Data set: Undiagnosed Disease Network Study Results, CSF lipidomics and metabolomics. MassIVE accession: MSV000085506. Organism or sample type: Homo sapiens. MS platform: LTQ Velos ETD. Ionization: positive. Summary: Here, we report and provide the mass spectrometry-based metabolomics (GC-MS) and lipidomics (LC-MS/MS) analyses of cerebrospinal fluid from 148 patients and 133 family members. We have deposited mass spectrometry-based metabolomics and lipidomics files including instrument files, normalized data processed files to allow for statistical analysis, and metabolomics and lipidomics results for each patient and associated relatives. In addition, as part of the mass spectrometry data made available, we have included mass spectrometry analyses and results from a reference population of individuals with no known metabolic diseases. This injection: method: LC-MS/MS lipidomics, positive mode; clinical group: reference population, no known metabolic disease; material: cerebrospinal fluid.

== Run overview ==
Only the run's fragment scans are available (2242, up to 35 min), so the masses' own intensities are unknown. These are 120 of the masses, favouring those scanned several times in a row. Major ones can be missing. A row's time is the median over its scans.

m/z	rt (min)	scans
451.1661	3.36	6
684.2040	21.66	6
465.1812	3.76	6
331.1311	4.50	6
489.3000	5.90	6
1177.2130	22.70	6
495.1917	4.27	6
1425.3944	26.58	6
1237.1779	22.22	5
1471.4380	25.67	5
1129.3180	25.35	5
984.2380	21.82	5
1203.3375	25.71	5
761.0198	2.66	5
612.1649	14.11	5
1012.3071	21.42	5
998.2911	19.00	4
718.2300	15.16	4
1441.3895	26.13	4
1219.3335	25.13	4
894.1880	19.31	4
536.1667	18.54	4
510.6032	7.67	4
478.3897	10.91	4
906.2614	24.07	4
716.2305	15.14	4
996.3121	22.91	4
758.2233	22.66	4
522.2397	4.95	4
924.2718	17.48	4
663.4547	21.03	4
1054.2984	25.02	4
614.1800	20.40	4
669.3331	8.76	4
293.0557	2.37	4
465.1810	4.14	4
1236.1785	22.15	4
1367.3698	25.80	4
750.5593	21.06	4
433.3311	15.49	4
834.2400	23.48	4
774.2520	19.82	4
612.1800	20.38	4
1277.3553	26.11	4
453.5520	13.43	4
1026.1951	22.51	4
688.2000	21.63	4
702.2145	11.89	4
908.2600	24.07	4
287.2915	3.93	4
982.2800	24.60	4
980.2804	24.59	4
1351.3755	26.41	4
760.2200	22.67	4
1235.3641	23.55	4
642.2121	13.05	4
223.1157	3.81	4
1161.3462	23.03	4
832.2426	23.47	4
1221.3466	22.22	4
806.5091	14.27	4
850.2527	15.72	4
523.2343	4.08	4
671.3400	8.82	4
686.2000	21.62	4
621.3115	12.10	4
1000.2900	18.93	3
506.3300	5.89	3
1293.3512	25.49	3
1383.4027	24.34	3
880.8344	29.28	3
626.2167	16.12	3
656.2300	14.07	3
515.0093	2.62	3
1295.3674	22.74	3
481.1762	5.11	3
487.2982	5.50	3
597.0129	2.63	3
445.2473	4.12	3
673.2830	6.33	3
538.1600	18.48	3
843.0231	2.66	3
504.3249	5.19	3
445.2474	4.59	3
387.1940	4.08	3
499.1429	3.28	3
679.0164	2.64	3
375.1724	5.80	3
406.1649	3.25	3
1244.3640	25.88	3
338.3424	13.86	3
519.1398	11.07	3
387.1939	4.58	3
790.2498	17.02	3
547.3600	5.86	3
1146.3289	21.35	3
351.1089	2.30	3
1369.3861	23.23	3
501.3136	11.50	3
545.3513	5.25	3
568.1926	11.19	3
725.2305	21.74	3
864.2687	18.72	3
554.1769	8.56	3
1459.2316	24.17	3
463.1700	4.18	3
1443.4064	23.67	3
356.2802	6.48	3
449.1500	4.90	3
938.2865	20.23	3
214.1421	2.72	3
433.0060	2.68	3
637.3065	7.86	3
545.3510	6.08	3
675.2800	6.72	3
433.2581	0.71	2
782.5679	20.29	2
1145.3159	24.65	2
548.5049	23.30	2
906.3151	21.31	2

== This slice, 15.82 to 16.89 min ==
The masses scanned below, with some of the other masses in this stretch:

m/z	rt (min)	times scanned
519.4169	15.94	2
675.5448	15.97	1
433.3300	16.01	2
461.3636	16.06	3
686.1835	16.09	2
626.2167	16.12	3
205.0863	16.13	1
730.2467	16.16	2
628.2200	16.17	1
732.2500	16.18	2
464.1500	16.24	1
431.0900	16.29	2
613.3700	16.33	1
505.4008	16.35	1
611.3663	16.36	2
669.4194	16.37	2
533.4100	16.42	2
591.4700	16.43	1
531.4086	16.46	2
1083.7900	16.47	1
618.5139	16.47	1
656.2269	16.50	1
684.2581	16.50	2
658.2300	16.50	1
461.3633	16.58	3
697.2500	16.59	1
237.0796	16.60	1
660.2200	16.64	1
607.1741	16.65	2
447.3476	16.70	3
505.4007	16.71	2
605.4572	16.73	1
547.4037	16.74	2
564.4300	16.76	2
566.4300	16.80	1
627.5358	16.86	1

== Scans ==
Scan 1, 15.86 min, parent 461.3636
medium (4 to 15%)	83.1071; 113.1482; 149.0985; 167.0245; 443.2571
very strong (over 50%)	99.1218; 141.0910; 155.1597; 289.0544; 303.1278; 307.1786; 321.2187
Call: Best ion formula, uncertain: C29H49O4+. Some main peaks are unassigned, so the spectrum may be mixed.

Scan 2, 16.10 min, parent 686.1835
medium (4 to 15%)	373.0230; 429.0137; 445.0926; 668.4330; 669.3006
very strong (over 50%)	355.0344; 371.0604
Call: Likely siloxane background ion. This scan alone may not settle the call.

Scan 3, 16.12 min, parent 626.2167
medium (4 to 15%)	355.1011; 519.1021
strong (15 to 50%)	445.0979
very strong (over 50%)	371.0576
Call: Likely siloxane background ion. This scan alone may not settle the call.

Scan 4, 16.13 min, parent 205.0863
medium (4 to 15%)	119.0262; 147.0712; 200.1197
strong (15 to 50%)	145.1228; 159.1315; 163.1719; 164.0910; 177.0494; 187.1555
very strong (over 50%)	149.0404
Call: Best ion formula, uncertain: C12H13O3+. This scan alone may not settle the call. Some main peaks are unassigned, so the spectrum may be mixed.

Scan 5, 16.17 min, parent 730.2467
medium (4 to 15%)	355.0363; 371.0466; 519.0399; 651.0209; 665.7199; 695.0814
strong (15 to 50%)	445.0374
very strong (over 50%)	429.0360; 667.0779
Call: Likely siloxane background ion. This scan alone may not settle the call.

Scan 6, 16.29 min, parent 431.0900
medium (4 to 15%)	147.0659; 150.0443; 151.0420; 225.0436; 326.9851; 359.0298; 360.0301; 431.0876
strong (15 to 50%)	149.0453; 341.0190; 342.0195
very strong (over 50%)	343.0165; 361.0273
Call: Likely inorganic or metal-containing ion. This scan alone may not settle the call.

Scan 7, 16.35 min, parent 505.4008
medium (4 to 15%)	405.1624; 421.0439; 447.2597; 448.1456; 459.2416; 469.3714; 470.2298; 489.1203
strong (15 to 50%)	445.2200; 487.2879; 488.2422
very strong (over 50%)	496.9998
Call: Best ion formula, uncertain: C30H53N2O4+. This scan alone may not settle the call. Some main peaks are unassigned, so the spectrum may be mixed.

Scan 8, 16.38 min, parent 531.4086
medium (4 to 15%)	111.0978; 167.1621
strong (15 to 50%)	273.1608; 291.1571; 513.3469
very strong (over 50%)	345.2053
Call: Ion formula C30H59O5S+; adduct and structure open. This scan alone may not settle the call. Some main peaks are unassigned, so the spectrum may be mixed.

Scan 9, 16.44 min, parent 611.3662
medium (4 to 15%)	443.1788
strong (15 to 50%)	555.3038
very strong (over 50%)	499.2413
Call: Best ion formula, uncertain: C40H52O3P+. Class: Benzene and substituted derivatives.
Fragment ions: m/z 443.1788 C28H28O3P+; m/z 499.2413 C32H36O3P+; m/z 555.3038 C36H44O3P+ loss of C4H8
Candidates for C40H51O3P [M+H]+, with the chance of each: CC(C)(C)c1ccc(OP(Oc2ccc(-c3ccccc3)cc2)Oc2ccc(C(C)(C)C)cc2C(C)(C)C)c(C(C)(C)C)c1 (in silico), p=0.10; not listed, p=0.90

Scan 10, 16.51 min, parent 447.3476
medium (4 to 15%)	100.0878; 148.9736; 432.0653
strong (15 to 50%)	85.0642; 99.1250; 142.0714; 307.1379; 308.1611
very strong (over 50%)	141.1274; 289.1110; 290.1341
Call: Best ion formula, uncertain: C28H47O4+. Some main peaks are unassigned, so the spectrum may be mixed.

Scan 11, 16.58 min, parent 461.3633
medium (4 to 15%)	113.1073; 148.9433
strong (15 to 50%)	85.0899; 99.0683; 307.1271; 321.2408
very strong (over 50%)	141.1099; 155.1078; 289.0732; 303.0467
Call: Ion formula C29H49O4+; adduct and structure open. This scan alone may not settle the call. Some main peaks are unassigned, so the spectrum may be mixed.

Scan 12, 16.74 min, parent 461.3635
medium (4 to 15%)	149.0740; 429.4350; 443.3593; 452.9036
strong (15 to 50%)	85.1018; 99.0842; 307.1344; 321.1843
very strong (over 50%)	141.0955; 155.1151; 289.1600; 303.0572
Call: Ion formula C29H49O4+; adduct and structure open. This scan alone may not settle the call. Some main peaks are unassigned, so the spectrum may be mixed.

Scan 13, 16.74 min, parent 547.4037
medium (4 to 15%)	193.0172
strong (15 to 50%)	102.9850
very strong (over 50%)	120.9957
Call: Best ion formula, uncertain: C30H59O6S+.
Fragment ions: m/z 102.9850 C3H3O2S+; m/z 120.9957 C3H5O3S+; m/z 193.0172 C6H9O5S+

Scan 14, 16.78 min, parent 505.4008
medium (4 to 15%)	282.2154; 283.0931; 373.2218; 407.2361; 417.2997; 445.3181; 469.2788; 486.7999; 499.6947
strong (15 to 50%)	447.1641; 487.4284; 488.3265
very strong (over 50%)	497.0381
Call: Best ion formula, uncertain: C30H53N2O4+. This scan alone may not settle the call. Some main peaks are unassigned, so the spectrum may be mixed.

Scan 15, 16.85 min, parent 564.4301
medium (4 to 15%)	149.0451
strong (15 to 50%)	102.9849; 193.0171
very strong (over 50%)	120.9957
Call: Likely formula C30H58O6S ([M+NH4]+, ion C30H62NO6S+).
Fragment ions: m/z 102.9849 C3H3O2S+; m/z 120.9957 C3H5O3S+; m/z 149.0451 C5H9O5+; m/z 193.0171 C6H9O5S+
Candidates for C30H58O6S [M+NH4]+, with the chance of each: Propanoic acid, 3,3'-sulfonylbis-, didodecyl ester, CCCCCCCCCCCCOC(=O)CCS(=O)(=O)CCC(=O)OCCCCCCCCCCCC, p=0.46; not listed, p=0.54

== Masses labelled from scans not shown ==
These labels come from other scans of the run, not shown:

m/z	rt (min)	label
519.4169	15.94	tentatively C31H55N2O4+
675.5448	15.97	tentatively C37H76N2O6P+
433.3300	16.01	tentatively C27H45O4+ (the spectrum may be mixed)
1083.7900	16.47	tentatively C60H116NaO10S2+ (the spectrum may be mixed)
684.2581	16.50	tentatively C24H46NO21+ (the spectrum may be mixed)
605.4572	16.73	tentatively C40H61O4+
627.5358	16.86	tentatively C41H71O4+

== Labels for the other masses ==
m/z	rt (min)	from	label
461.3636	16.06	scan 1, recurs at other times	tentatively C29H49O4+ (the spectrum may be mixed) (perhaps background, or a peak's tail)
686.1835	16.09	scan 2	probably a siloxane background ion
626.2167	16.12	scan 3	probably a siloxane background ion
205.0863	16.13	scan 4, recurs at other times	tentatively C12H13O3+ (the spectrum may be mixed) (perhaps background, or a peak's tail)
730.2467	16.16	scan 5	probably a siloxane background ion
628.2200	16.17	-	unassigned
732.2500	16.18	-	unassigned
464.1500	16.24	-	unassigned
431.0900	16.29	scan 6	probably an inorganic or metal-containing ion
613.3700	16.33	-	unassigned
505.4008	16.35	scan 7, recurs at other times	tentatively C30H53N2O4+ (the spectrum may be mixed) (perhaps background, or a peak's tail)
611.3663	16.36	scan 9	tentatively C40H52O3P+
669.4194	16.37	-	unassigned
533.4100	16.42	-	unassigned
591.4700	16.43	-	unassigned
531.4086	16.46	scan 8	probably C30H59O5S+ (the spectrum may be mixed)
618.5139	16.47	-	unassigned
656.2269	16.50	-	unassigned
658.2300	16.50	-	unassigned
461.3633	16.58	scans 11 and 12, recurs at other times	probably C29H49O4+ (the spectrum may be mixed) (perhaps background, or a peak's tail)
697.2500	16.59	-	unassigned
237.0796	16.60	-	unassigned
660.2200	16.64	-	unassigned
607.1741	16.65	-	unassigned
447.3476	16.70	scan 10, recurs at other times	tentatively C28H47O4+ (the spectrum may be mixed) (perhaps background, or a peak's tail)
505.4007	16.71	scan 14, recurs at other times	tentatively C30H53N2O4+ (the spectrum may be mixed) (perhaps background, or a peak's tail)
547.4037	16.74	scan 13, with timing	probably [M+H]+ of the molecule that gives 564.4300 (C30H58O6S)
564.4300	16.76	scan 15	probably C30H58O6S [M+NH4]+
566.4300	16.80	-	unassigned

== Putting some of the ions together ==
- At 16.76 min, 2 masses probably come from one molecule, C30H58O6S: 564.4300 [M+NH4]+ and 547.4037 [M+H]+.